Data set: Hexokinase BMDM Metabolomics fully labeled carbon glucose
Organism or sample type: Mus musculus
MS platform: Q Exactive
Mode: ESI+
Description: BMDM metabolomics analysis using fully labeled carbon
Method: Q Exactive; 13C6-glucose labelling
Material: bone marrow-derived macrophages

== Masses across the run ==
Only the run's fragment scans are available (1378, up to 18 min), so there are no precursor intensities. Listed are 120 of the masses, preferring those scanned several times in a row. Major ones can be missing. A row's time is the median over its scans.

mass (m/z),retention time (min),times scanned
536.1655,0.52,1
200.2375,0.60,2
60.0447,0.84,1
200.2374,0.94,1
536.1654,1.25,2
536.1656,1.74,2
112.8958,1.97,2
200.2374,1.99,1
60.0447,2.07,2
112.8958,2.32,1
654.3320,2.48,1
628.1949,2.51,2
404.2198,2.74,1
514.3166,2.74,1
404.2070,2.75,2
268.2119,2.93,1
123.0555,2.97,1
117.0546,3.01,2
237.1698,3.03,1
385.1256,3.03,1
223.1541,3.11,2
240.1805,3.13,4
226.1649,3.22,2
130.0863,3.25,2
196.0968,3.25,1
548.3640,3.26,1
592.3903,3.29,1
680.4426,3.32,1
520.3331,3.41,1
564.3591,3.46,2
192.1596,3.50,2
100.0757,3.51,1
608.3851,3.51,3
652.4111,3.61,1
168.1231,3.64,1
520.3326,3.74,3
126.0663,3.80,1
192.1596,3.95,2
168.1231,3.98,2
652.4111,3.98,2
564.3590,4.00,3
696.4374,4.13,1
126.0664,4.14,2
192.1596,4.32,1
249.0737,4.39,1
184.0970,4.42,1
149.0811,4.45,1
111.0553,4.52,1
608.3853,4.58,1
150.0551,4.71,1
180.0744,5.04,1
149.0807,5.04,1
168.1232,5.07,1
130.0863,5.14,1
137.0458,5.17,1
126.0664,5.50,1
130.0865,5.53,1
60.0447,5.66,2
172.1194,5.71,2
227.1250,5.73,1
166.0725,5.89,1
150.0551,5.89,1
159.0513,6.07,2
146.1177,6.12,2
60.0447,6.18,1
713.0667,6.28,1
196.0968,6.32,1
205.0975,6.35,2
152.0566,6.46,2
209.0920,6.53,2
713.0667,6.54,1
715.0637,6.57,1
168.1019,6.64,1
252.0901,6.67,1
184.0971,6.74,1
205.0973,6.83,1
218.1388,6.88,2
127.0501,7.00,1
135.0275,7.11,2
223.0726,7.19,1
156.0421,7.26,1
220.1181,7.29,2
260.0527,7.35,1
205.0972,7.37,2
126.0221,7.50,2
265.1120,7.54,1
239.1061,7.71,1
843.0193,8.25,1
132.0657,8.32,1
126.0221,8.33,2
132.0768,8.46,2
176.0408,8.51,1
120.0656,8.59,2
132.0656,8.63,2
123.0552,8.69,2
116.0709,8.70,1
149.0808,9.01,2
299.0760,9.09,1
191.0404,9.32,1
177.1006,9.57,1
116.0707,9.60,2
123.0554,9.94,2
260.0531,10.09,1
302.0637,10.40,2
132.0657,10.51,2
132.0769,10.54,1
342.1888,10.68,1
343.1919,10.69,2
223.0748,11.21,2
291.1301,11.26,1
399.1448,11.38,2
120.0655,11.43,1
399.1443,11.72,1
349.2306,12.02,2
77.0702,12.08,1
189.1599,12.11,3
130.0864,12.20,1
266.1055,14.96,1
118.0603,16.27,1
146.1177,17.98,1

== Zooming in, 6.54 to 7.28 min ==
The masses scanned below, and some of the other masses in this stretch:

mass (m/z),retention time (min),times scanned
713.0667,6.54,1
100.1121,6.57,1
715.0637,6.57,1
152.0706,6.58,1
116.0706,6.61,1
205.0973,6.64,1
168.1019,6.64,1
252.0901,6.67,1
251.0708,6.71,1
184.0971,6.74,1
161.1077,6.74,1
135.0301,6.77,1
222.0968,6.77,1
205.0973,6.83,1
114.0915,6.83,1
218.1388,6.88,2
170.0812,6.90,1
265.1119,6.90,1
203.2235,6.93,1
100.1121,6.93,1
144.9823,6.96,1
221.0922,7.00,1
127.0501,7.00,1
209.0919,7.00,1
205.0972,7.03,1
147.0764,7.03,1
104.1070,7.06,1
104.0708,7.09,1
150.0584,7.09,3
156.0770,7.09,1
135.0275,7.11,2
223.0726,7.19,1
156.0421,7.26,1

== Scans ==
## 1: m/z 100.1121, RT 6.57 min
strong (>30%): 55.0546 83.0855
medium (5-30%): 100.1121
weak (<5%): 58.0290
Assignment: Ion formula C6H14N+; adduct and structure open. Class: Organonitrogen compounds.
Assigned peaks:
- m/z 55.0546 C4H7+ loss of C2H7N
- m/z 83.0855 C6H11+ loss of NH3
- m/z 100.1121 precursor

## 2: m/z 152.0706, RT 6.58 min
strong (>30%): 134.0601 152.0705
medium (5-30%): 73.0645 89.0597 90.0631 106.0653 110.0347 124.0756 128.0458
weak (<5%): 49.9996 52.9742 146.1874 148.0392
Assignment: Likely formula C8H9NO2 ([M+H]+, ion C8H10NO2+).
Assigned peaks:
- m/z 106.0653 C7H8N+ loss of CH2O2
- m/z 124.0756 C7H10NO+ loss of CO
- m/z 134.0601 C8H8NO+ loss of H2O
- m/z 152.0705 precursor
Possible structures (probability):
- 2-Amino-3-methylbenzoic acid, Cc1cccc(C(=O)O)c1N as [M+H]+, p=0.16
- pyridoxine, Cc1ncc(CO)c(CO)c1O as [M+H-H2O]+, p=0.04
- N-Methylanthranilic Acid, CNc1ccccc1C(=O)O as [M+H]+, p=0.04
- not listed, p=0.76

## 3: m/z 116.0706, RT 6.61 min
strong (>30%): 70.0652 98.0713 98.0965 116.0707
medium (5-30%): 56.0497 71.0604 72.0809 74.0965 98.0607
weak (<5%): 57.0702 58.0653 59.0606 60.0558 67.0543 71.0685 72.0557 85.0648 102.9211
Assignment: [M+H]+ of C5H9NO2, probably Proline, O=C(O)C1CCCN1. Class: Carboxylic acids and derivatives.
Assigned peaks:
- m/z 56.0497 C3H6N+ loss of C2H4O2
- m/z 58.0653 C3H8N+ loss of C2H2O2
- m/z 70.0652 C4H8N+ pyrrolinium (proline/pyrrolidine immonium)
- m/z 72.0809 C4H10N+ loss of CO2
- m/z 98.0607 C5H8NO+ loss of H2O
- m/z 116.0707 precursor
Possible structures for C5H9NO2 [M+H]+ (probability):
- Proline, O=C(O)C1CCCN1, p=0.88
- not listed, p=0.12

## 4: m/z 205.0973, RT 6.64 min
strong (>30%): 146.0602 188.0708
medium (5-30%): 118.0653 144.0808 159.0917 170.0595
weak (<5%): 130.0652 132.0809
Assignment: Neutral formula C11H12N2O2 ([M+H]+); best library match Tryptophan, SMILES NC(Cc1c[nH]c2ccccc12)C(=O)O. The spectrum does not separate it from O=C(O)CNCc1c[nH]c2ccccc12. (Organoheterocyclic compounds > Indoles and derivatives).
Assigned peaks:
- m/z 118.0653 C8H8N+ loss of C3H5NO2
- m/z 130.0652 C9H8N+ loss of C2H5NO2
- m/z 132.0809 C9H10N+ loss of C2H3NO2
- m/z 144.0808 C10H10N+ loss of CH3NO2
- m/z 146.0602 C9H8NO+ loss of C2H5NO
- m/z 159.0917 C10H11N2+ loss of CH2O2
- m/z 170.0595 C11H8NO+ loss of H2O + NH3
- m/z 188.0708 C11H10NO2+ loss of NH3

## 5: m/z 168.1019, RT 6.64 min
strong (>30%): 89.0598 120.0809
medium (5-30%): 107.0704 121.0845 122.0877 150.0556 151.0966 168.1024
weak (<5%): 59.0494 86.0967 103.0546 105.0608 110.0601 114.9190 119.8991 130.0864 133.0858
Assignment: Ion formula C9H14NO2+; adduct and structure open.
Assigned peaks:
- m/z 110.0601 C6H8NO+ loss of C3H6O
- m/z 120.0809 C8H10N+ loss of CH4O2
- m/z 130.0864 C6H12NO2+ loss of C3H2
- m/z 168.1024 precursor

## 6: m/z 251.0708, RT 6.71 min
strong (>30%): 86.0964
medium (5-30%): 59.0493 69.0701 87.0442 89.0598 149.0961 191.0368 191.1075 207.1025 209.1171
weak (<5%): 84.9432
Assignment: Low-mass fragments fit 89.0598 C4H9O2+, 87.0442 C4H7O2+, 86.0964 C5H12N+, 69.0701 C5H9+, 59.0493 C3H7O+. Often a marker: 86.0964 (leucine or isoleucine immonium); isomers are possible.

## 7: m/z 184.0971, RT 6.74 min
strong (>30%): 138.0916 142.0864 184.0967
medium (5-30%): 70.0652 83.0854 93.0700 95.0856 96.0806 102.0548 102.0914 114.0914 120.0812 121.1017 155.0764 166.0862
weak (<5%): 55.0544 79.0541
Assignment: Likely formula C9H13NO3 ([M+H]+, ion C9H14NO3+).
Assigned peaks:
- m/z 55.0544 C4H7+
- m/z 70.0652 C4H8N+
- m/z 79.0541 C6H7+
- m/z 83.0854 C6H11+
- m/z 93.0700 C7H9+ loss of C2H5NO3
- m/z 95.0856 C7H11+ loss of C2H3NO3
- m/z 96.0806 C6H10N+ loss of C3H4O3
- m/z 102.0548 C4H8NO2+ loss of C5H6O
- m/z 102.0914 C5H12NO+ loss of C4H2O2
- m/z 114.0914 C6H12NO+ loss of C3H2O2
- m/z 120.0812 C8H10N+ loss of CH2O2 + H2O
- m/z 138.0916 C8H12NO+ loss of CH2O2
- m/z 142.0864 C7H12NO2+ loss of C2H2O
- m/z 166.0862 C9H12NO2+ loss of H2O
- m/z 184.0967 precursor

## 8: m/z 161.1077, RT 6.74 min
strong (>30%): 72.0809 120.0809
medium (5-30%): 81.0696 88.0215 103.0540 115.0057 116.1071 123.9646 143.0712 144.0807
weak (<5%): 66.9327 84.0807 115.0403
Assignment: Ion formula probably C10H13N2+.
Assigned peaks:
- m/z 72.0809 C4H10N+ loss of C6H3N
- m/z 81.0696 C6H9+ loss of C4H4N2
- m/z 84.0807 C5H10N+ loss of C5H3N
- m/z 103.0540 C8H7+ loss of C2H6N2
- m/z 120.0809 C8H10N+ loss of C2H3N
- m/z 144.0807 C10H10N+ loss of NH3

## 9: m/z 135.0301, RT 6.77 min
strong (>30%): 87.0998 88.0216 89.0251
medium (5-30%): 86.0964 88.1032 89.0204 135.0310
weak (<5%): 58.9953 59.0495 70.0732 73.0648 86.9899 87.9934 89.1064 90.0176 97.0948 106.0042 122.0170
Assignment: Mass differences fit CH2O2 to 89.0251.

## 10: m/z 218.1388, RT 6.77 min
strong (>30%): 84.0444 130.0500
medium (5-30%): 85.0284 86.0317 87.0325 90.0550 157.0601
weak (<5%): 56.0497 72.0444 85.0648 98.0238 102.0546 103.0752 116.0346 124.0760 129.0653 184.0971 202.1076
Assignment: Ion formula C10H20NO4+; adduct and structure open. Class: Carboxylic acids and derivatives.
Assigned peaks:
- m/z 84.0444 C4H6NO+
- m/z 85.0284 C4H5O2+
- m/z 90.0550 C3H8NO2+
- m/z 98.0238 C4H4NO2+
- m/z 124.0760 C7H10NO+
- m/z 130.0500 C5H8NO3+ loss of C5H12O
- m/z 202.1076 C9H16NO4+ loss of CH4

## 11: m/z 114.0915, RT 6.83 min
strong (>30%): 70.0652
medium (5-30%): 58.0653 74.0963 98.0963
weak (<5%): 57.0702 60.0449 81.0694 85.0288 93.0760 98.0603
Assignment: Likely formula C6H11NO ([M+H]+, ion C6H12NO+).
Assigned peaks:
- m/z 58.0653 C3H8N+ loss of C3H4O
- m/z 70.0652 C4H8N+ loss of C2H4O
Possible structures for C6H11NO [M+H]+ (probability):
- 2,4,5-trimethyl-2,5-dihydro-1,3-oxazole, CC1=NC(C)OC1C, p=0.19
- not listed, p=0.81

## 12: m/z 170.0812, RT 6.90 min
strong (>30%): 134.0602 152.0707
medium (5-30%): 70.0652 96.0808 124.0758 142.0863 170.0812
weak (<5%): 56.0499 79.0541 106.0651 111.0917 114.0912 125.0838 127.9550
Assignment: Putatively pyridoxine (C8H11NO3, [M+H]+): Cc1ncc(CO)c(CO)c1O. Class: Organoheterocyclic compounds > Pyridines and derivatives.
Assigned peaks:
- m/z 79.0541 C6H7+ loss of C2H5NO3
- m/z 96.0808 C6H10N+ loss of C2H2O3
- m/z 106.0651 C7H8N+ loss of CH2O2 + H2O
- m/z 124.0758 C7H10NO+ loss of CH2O2
- m/z 134.0602 C8H8NO+ loss of 2 H2O
- m/z 152.0707 C8H10NO2+ loss of H2O
- m/z 170.0812 precursor

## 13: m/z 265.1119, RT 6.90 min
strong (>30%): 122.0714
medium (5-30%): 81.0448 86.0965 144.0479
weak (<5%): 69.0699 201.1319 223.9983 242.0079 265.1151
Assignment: Ion formula C12H17N4OS+; adduct and structure open. Class: Diazines.
Assigned peaks:
- m/z 81.0448 C4H5N2+
- m/z 86.0965 C5H12N+
- m/z 122.0714 C6H8N3+
- m/z 144.0479 C6H10NOS+

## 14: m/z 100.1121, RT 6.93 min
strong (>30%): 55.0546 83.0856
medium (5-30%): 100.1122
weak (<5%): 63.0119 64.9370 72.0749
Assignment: Ion formula C6H14N+; adduct and structure open.
Assigned peaks:
- m/z 55.0546 C4H7+ loss of C2H7N
- m/z 83.0856 C6H11+ loss of NH3
- m/z 100.1122 precursor

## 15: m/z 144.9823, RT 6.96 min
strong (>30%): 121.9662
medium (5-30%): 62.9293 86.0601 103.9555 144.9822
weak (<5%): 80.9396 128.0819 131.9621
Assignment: Reads as inorganic or metal-containing ion.

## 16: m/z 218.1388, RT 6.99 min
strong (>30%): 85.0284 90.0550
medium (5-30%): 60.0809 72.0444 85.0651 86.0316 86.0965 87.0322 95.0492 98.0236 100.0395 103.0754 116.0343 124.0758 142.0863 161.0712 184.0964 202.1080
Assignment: Ion formula C10H20NO4+; adduct and structure open.
Assigned peaks:
- m/z 60.0809 C3H10N+
- m/z 72.0444 C3H6NO+
- m/z 85.0284 C4H5O2+
- m/z 85.0651 C5H9O+
- m/z 86.0965 C5H12N+
- m/z 90.0550 C3H8NO2+
- m/z 95.0492 C6H7O+
- m/z 98.0236 C4H4NO2+
- m/z 100.0395 C4H6NO2+
- m/z 103.0754 C5H11O2+
- m/z 116.0343 C4H6NO3+
- m/z 124.0758 C7H10NO+
- m/z 142.0863 C7H12NO2+ loss of C3H8O2
- m/z 184.0964 C9H14NO3+
- m/z 202.1080 C9H16NO4+ loss of CH4

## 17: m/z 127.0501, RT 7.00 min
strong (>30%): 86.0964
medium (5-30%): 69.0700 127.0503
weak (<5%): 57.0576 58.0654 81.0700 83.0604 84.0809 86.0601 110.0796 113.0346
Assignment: Likely formula C5H6N2O2 ([M+H]+, ion C5H7N2O2+). Much of the strong signal is not assigned to this ion.

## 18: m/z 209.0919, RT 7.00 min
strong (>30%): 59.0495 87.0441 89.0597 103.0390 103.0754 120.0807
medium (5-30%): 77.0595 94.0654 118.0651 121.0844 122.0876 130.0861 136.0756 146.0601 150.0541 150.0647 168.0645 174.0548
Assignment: Tentatively Kynurenine, Nc1ccccc1C(=O)CC(N)C(=O)O (C10H12N2O3, [M+H]+). This spectrum alone may not be enough to confirm it.
Assigned peaks:
- m/z 59.0495 C3H7O+
- m/z 77.0595 C3H9O2+
- m/z 87.0441 C4H7O2+
- m/z 89.0597 C4H9O2+
- m/z 94.0654 C6H8N+
- m/z 103.0390 C4H7O3+
- m/z 118.0651 C8H8N+ loss of C2H5NO3
- m/z 120.0807 C8H10N+ loss of C2H3NO3
- m/z 136.0756 C8H10NO+ loss of C2H3NO2
- m/z 146.0601 C9H8NO+ loss of CH5NO2
- m/z 150.0541 C8H8NO2+ loss of C2H5NO
- m/z 174.0548 C10H8NO2+ loss of H2O + NH3
Possible structures for C10H12N2O3 [M+H]+ (probability):
- Kynurenine, Nc1ccccc1C(=O)CC(N)C(=O)O, p=0.58
- not listed, p=0.42

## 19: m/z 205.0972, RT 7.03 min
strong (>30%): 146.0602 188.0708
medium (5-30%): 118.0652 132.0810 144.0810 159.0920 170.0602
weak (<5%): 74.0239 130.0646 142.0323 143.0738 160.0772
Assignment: [M+H]+ of Tryptophan (C11H12N2O2); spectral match. NC(Cc1c[nH]c2ccccc12)C(=O)O. Class: Indoles and derivatives.
Assigned peaks:
- m/z 74.0239 C2H4NO2+
- m/z 118.0652 C8H8N+ from *c1c[nH]c2ccccc12
- m/z 130.0646 C9H8N+ indolylmethyl (quinolinium)
- m/z 132.0810 C9H10N+ from *Cc1c[nH]c2ccccc12
- m/z 144.0810 C10H10N+ loss of CH3NO2
- m/z 146.0602 C9H8NO+ loss of C2H5NO
- m/z 159.0920 C10H11N2+ tryptophan immonium
- m/z 170.0602 C11H8NO+ loss of H2O + NH3
- m/z 188.0708 C11H10NO2+ loss of NH3

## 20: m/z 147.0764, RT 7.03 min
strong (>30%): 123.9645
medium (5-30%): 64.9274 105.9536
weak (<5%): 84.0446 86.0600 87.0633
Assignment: Likely formula C5H10N2O3 ([M+H]+, ion C5H11N2O3+). Much of the strong signal is not assigned to this ion.

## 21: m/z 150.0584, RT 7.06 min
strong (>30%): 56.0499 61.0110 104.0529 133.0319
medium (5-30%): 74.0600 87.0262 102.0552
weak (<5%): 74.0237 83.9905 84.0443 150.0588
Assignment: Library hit: Methionine; C5H11NO2S; [M+H]+; CSCCC(N)C(=O)O. Class: Organic acids and derivatives / Carboxylic acids and derivatives.
Assigned peaks:
- m/z 56.0499 C3H6N+ loss of C2H6O2S
- m/z 61.0110 C2H5S+ loss of C3H7NO2
- m/z 74.0237 C2H4NO2+ loss of C3H8S
- m/z 74.0600 C3H8NO+ loss of C2H4OS
- m/z 84.0443 C4H6NO+
- m/z 87.0262 C4H7S+ loss of CH5NO2
- m/z 102.0552 C4H8NO2+ loss of CH4S
- m/z 104.0529 C4H10NS+ loss of CH2O2
- m/z 133.0319 C5H9O2S+ loss of NH3
- m/z 150.0588 precursor

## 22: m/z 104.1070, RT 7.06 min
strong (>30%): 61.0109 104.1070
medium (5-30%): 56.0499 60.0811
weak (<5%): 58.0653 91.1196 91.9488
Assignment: Ion formula C5H14NO+; adduct and structure open.

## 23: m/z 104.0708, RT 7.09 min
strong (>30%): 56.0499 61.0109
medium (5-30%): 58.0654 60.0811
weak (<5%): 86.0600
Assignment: Likely formula C4H9NO2 ([M+H]+, ion C4H10NO2+).

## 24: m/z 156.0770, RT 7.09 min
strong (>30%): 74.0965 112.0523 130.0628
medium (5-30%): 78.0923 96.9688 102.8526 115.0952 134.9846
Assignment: Ion formula probably C6H10N3O2+. This scan alone may not settle the call.

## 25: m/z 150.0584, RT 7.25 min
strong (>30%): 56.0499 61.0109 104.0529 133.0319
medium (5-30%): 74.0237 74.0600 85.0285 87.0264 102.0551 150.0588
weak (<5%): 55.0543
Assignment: Methionine, C5H11NO2S, [M+H]+, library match (level 2). SMILES CSCCC(N)C(=O)O. (Organic acids and derivatives > Carboxylic acids and derivatives).
Assigned peaks:
- m/z 56.0499 C3H6N+ loss of C2H6O2S
- m/z 61.0109 C2H5S+ loss of C3H7NO2
- m/z 74.0237 C2H4NO2+ loss of C3H8S
- m/z 74.0600 C3H8NO+ loss of C2H4OS
- m/z 85.0285 C4H5O2+
- m/z 87.0264 C4H7S+ loss of CH5NO2
- m/z 102.0551 C4H8NO2+ loss of CH4S
- m/z 104.0529 C4H10NS+ loss of CH2O2
- m/z 133.0319 C5H9O2S+ loss of NH3
- m/z 150.0588 precursor

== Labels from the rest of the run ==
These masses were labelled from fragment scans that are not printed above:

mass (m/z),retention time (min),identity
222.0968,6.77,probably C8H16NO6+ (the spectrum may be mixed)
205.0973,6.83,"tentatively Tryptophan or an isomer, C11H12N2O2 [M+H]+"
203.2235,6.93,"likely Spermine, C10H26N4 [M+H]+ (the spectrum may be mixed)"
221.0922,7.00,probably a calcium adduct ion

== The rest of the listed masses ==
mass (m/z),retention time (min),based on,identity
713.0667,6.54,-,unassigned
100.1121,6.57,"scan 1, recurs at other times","C6H14N+ (perhaps background, or a peak's tail)"
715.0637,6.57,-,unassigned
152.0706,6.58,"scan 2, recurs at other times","probably C8H9NO2 [M+H]+ (perhaps background, or a peak's tail)"
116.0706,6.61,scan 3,"likely Proline, C5H9NO2 [M+H]+"
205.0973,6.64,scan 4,"putatively Tryptophan or an isomer, C11H12N2O2 [M+H]+"
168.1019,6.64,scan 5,C9H14NO2+
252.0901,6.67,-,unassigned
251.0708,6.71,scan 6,unassigned
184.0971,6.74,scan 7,probably C9H13NO3 [M+H]+
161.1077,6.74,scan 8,tentatively C10H13N2+
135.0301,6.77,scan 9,unassigned
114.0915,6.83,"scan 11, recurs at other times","probably C6H11NO [M+H]+ (perhaps background, or a peak's tail)"
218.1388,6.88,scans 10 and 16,C10H20NO4+
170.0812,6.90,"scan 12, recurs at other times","putatively pyridoxine, C8H11NO3 [M+H]+ (perhaps background, or a peak's tail)"
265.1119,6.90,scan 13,C12H17N4OS+
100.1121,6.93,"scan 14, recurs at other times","C6H14N+ (perhaps background, or a peak's tail)"
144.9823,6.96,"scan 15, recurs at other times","probably an inorganic or metal-containing ion (perhaps background, or a peak's tail)"
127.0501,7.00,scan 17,probably C5H6N2O2 [M+H]+ (the spectrum may be mixed)
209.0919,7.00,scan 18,"tentatively Kynurenine, C10H12N2O3 [M+H]+"
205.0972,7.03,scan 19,"putatively Tryptophan, C11H12N2O2 [M+H]+"
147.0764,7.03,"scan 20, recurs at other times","probably C5H10N2O3 [M+H]+ (the spectrum may be mixed) (perhaps background, or a peak's tail)"
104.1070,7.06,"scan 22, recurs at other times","probably C5H14NO+ (perhaps background, or a peak's tail)"
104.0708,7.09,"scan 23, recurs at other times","probably C4H9NO2 [M+H]+ (perhaps background, or a peak's tail)"
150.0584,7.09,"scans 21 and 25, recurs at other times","putatively Methionine, C5H11NO2S [M+H]+ (perhaps background, or a peak's tail)"
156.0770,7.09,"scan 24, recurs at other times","tentatively C6H10N3O2+ (perhaps background, or a peak's tail)"
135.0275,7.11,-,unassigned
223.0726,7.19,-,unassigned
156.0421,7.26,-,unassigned